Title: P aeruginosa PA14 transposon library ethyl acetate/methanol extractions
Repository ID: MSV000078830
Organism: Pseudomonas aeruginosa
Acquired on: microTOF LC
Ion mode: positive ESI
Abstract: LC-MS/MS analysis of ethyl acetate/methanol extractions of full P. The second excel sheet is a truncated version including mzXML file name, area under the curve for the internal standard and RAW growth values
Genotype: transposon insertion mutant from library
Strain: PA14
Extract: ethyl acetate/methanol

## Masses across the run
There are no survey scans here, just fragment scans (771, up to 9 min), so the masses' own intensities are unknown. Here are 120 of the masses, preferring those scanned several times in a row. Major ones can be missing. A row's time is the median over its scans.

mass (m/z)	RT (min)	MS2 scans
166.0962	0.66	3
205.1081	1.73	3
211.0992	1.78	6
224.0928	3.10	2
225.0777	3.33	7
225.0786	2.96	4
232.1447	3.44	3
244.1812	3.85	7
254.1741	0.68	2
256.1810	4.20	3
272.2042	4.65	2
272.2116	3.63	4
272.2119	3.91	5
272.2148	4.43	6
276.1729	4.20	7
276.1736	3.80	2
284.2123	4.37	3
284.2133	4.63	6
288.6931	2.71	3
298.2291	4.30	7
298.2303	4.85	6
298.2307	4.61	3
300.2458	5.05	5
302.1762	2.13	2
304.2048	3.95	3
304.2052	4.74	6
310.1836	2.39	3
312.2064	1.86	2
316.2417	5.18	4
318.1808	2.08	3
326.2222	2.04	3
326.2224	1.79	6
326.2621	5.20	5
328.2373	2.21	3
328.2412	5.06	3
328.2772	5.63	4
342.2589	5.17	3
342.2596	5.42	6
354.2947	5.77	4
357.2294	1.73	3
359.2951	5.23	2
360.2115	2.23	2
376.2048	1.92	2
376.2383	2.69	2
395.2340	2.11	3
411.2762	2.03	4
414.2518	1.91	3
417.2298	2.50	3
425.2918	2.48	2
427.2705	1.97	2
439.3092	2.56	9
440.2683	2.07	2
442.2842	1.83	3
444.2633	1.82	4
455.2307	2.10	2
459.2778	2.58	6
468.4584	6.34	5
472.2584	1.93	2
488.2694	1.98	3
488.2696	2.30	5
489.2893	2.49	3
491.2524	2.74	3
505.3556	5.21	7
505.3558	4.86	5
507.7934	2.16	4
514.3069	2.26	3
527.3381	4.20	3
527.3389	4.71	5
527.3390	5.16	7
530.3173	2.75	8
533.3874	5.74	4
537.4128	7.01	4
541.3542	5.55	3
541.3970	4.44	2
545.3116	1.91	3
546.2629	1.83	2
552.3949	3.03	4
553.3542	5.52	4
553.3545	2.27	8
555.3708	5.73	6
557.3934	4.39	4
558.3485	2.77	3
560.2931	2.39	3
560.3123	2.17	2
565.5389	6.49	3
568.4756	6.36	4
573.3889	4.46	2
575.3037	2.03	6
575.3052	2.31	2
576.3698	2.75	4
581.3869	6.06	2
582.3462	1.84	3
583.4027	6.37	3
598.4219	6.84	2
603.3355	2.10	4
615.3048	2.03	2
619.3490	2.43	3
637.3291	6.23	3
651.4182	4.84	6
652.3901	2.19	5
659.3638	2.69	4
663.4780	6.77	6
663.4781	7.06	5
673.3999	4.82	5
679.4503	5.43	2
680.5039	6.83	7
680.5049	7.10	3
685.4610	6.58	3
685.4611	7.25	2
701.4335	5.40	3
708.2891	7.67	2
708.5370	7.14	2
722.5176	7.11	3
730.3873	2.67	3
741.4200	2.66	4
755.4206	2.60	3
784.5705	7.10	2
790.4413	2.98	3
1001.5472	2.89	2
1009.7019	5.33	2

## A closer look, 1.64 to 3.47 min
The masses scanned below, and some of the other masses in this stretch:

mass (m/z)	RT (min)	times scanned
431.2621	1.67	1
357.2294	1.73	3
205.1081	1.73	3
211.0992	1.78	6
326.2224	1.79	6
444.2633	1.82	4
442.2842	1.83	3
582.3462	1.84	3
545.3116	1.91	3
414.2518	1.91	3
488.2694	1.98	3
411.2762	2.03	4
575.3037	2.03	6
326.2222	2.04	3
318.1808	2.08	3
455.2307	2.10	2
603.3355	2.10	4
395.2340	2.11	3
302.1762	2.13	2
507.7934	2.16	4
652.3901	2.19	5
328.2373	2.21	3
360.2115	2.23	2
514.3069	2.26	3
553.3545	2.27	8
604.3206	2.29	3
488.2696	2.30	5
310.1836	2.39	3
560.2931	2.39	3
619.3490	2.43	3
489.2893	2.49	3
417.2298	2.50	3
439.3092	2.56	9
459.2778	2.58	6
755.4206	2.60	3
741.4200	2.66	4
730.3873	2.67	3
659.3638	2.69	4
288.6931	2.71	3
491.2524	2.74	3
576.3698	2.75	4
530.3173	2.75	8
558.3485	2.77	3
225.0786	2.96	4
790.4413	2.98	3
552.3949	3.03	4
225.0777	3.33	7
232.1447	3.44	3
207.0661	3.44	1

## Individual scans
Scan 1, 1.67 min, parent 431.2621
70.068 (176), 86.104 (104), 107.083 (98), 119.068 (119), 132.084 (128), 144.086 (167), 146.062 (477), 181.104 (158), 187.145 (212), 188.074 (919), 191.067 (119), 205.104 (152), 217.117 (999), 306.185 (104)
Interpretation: Best ion formula, uncertain: C18H35N6O6+. This ion alone may not settle the call. Confidence 0.55.
Peak formulas, by exact mass:
107.083 C3H11N2O2+
146.062 C9H8NO+
187.145 C9H19N2O2+

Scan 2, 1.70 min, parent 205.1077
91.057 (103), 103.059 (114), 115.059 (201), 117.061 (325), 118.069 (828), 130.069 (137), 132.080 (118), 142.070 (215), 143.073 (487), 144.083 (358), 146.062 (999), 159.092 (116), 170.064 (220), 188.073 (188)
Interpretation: Probably not a sample metabolite as such: calcium adduct ion, CaC6H19N3O2+. Confidence 0.71.

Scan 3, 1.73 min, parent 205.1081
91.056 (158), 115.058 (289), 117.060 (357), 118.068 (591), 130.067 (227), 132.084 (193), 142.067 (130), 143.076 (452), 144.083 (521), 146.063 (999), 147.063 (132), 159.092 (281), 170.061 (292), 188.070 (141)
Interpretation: Probably not a sample metabolite as such: calcium adduct ion, CaC6H19N3O2+. Confidence 0.71.

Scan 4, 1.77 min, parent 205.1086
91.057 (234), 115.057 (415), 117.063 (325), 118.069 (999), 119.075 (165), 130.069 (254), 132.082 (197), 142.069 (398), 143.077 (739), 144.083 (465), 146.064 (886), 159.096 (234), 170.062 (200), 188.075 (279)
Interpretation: Probably not a sample metabolite as such: calcium adduct ion, CaC6H19N3O2+. Confidence 0.71.

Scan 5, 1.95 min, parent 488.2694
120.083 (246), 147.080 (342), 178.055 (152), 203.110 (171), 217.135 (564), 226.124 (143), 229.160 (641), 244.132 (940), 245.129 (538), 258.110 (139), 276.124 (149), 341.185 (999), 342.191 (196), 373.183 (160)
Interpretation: Best ion formula, uncertain: C21H38N5O8+. The call may need more than this one scan. Confidence 0.67.
Peak formulas, by exact mass:
147.080 C10H11O+
217.135 C13H17N2O+
226.124 C15H16NO+
229.160 C16H21O+
245.129 C14H17N2O2+

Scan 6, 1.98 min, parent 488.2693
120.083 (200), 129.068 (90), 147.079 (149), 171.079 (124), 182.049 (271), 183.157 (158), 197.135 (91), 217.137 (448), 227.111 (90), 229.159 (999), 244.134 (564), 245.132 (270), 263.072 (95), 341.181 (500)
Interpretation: Best ion formula, uncertain: C21H38N5O8+. The call may need more than this one scan. Confidence 0.54.
Peak formulas, by exact mass:
129.068 C10H9+
197.135 C15H17+
227.111 C8H19O7+
229.159 C16H21O+
244.134 C15H18NO2+
341.181 C15H25N4O5+ loss of C6H13NO3

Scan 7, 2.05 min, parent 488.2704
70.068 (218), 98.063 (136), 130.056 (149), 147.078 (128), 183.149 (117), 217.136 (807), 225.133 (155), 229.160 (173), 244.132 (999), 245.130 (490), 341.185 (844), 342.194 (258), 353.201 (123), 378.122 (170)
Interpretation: Best ion formula, uncertain: C21H38N5O8+. The call may need more than this one scan. Confidence 0.57.
Peak formulas, by exact mass:
147.078 C5H11N2O3+
183.149 C10H19N2O+
217.136 C13H17N2O+
229.160 C16H21O+
244.132 C15H18NO2+

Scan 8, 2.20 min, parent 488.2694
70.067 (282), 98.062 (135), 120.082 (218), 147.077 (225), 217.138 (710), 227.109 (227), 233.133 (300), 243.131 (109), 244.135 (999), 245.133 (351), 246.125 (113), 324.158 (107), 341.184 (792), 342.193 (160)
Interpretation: Best ion formula, uncertain: C21H38N5O8+. The call may need more than this one scan. Confidence 0.65.
Peak formulas, by exact mass:
98.062 C5H8NO+
120.082 C8H10N+
147.077 C5H11N2O3+
233.133 C18H17+
244.135 C15H18NO2+

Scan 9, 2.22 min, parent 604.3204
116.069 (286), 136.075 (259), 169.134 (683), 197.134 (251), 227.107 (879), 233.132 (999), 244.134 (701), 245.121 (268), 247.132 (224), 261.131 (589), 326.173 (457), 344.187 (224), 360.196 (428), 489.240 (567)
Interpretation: Best ion formula, uncertain: C29H43N6O8+. What was isolated is the M+1 isotope of that ion. Confidence 0.61.

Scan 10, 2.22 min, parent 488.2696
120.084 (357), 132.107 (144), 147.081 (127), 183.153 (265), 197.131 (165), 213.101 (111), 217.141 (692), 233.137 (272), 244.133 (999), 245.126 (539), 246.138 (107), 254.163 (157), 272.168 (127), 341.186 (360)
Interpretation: Best ion formula, uncertain: C21H38N5O8+. The call may need more than this one scan. Confidence 0.63.
Peak formulas, by exact mass:
147.081 C10H11O+
197.131 C15H17+
244.133 C15H18NO2+
341.186 C20H25N2O3+

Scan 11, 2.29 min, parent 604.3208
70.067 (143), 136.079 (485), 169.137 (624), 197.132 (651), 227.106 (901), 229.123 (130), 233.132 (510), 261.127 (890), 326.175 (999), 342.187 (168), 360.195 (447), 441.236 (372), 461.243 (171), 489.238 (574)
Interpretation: [M+H]+ of C29H42N6O8; probably CC(C)C(N)C(=O)N1CCCC1C(=O)NC(Cc1ccc(O)cc1)C(=O)N1CCCC1C(=O)NC(CCC(N)=O)C(=O)O or a near isomer. What was isolated is the M+1 isotope of that ion. Confidence 0.72.

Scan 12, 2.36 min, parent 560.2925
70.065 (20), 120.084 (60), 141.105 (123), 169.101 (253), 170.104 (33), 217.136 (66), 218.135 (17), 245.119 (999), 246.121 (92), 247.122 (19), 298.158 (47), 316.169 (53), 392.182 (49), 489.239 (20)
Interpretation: Ion C24H42N5O10+, likely [M+H]+ of C24H41N5O10; structure open. A better scan would help confirm this. Confidence 0.79.
Peak formulas, by exact mass:
169.101 C13H13+
245.119 C15H17O3+
316.169 C10H26N3O8+
Candidates for C24H41N5O10 [M+H]+, with the chance of each:
CCC(C)C(NC(=O)C(CCC(=O)O)NC(=O)C(N)C(C)O)C(=O)N1CCCC1C(=O)NC(C(=O)O)C(C)O (in silico), p=9%
CC(C)CC(NC(=O)C(CCC(=O)O)NC(=O)C(N)C(C)O)C(=O)N1CCCC1C(=O)NC(C(=O)O)C(C)O (in silico), p=5%
something else, p=86%

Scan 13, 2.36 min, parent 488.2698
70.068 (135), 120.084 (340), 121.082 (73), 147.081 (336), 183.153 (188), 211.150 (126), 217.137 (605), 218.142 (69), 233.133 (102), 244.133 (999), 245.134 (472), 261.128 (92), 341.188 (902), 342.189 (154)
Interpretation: Best ion formula, uncertain: C21H38N5O8+. The call may need more than this one scan. Confidence 0.62.
Peak formulas, by exact mass:
147.081 C10H11O+
211.150 C16H19+
233.133 C18H17+
244.133 C15H18NO2+
341.188 C20H25N2O3+

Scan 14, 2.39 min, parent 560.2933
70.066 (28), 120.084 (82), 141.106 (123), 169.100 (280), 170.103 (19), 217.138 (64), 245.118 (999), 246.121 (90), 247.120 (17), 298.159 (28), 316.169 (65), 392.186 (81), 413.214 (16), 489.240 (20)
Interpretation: Ion C24H42N5O10+, likely [M+H]+ of C24H41N5O10; structure open. A better scan would help confirm this. Confidence 0.77.
Peak formulas, by exact mass:
169.100 C13H13+
245.118 C15H17O3+
316.169 C10H26N3O8+
Candidates for C24H41N5O10 [M+H]+, with the chance of each:
CCC(C)C(NC(=O)C(CCC(=O)O)NC(=O)C(N)C(C)O)C(=O)N1CCCC1C(=O)NC(C(=O)O)C(C)O (in silico), p=9%
CC(C)CC(NC(=O)C(CCC(=O)O)NC(=O)C(N)C(C)O)C(=O)N1CCCC1C(=O)NC(C(=O)O)C(C)O (in silico), p=5%
something else, p=86%

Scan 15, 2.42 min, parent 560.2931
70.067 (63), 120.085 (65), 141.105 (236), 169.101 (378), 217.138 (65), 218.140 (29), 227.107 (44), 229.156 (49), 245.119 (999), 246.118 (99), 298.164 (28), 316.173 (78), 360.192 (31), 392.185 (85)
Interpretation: Ion C24H42N5O10+, likely [M+H]+ of C24H41N5O10; structure open. A better scan would help confirm this. Confidence 0.82.
Peak formulas, by exact mass:
70.067 C4H8N+
169.101 C13H13+
227.107 C15H15O2+
245.119 C15H17O3+
246.118 C8H16N5O4+
Candidates for C24H41N5O10 [M+H]+, with the chance of each:
CCC(C)C(NC(=O)C(CCC(=O)O)NC(=O)C(N)C(C)O)C(=O)N1CCCC1C(=O)NC(C(=O)O)C(C)O (in silico), p=10%
CC(C)CC(NC(=O)C(CCC(=O)O)NC(=O)C(N)C(C)O)C(=O)N1CCCC1C(=O)NC(C(=O)O)C(C)O (in silico), p=6%
something else, p=84%

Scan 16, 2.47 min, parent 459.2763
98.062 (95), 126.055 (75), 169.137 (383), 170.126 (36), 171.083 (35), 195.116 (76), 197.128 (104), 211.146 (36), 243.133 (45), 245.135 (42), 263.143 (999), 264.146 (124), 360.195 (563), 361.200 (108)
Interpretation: Best ion formula, uncertain: C27H39O6+. The call may need more than this one scan. Much of the strong signal is not assigned to this ion.

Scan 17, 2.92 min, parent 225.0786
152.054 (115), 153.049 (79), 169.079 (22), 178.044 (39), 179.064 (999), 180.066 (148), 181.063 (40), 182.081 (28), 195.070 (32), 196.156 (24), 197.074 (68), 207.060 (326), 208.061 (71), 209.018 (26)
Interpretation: Best ion formula, uncertain: C12H9N4O+. Much of the strong signal is not assigned to this ion.

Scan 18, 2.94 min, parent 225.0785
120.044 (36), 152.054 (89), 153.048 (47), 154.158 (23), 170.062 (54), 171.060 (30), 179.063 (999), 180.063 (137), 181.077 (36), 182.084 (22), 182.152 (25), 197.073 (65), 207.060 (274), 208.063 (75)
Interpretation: Best ion formula, uncertain: C12H9N4O+. Much of the strong signal is not assigned to this ion.

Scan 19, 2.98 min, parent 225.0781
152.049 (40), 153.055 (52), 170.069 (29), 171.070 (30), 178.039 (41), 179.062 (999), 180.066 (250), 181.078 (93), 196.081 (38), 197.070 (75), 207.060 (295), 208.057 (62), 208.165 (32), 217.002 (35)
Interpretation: Best ion formula, uncertain: C12H9N4O+. Much of the strong signal is not assigned to this ion.

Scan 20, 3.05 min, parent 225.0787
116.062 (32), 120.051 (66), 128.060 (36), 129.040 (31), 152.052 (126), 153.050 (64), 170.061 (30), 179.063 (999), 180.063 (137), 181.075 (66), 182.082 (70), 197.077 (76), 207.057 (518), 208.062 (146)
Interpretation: Best ion formula, uncertain: C12H9N4O+. Much of the strong signal is not assigned to this ion.

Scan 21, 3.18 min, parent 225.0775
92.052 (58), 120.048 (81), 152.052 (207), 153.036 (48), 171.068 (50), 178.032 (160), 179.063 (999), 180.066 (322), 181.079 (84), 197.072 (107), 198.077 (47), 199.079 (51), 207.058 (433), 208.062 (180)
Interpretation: Best ion formula, uncertain: C12H9N4O+. A better scan would help confirm this. Much of the strong signal is not assigned to this ion.

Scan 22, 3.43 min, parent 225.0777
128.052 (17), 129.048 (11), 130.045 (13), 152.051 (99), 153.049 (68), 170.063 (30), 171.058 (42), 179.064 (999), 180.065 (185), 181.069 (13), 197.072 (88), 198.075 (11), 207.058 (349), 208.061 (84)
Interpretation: Best ion formula, uncertain: C12H9N4O+. Much of the strong signal is not assigned to this ion.

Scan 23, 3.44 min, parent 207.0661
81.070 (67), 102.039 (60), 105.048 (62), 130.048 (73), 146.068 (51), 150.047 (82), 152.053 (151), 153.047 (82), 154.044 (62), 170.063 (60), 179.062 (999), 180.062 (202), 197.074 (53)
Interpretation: Probably not a sample metabolite as such: calcium adduct ion, CaC6H14N3ONa+. A better scan would help confirm this. Confidence 0.67.

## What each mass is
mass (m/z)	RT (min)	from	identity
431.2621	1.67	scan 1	tentatively C18H35N6O6+
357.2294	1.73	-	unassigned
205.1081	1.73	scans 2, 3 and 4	probably a calcium adduct ion
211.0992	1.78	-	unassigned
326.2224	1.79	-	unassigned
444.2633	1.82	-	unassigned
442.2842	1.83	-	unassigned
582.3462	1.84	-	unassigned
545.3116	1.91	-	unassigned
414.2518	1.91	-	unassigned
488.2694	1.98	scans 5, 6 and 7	tentatively C21H38N5O8+
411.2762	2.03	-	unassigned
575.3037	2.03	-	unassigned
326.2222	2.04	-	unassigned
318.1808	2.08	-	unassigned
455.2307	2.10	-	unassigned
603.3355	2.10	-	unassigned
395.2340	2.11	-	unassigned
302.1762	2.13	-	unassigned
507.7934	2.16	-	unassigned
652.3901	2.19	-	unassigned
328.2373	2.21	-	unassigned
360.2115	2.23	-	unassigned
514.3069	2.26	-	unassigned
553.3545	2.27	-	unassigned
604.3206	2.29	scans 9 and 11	perhaps an isotope peak of C29H43N6O8+
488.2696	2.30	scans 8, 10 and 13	tentatively C21H38N5O8+
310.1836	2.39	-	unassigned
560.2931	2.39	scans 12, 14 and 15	probably C24H41N5O10 [M+H]+
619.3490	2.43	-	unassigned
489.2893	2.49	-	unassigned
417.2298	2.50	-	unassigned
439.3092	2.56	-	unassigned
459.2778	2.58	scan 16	tentatively C27H39O6+ (the spectrum may be mixed)
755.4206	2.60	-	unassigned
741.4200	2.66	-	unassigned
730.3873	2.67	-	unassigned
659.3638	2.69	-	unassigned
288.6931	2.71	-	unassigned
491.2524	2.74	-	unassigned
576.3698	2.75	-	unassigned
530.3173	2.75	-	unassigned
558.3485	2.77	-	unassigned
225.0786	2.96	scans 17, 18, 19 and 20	tentatively C12H9N4O+ (the spectrum may be mixed)
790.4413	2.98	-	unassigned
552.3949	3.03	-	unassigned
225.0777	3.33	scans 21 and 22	tentatively C12H9N4O+ (the spectrum may be mixed)
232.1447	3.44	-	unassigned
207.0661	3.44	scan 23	probably a calcium adduct ion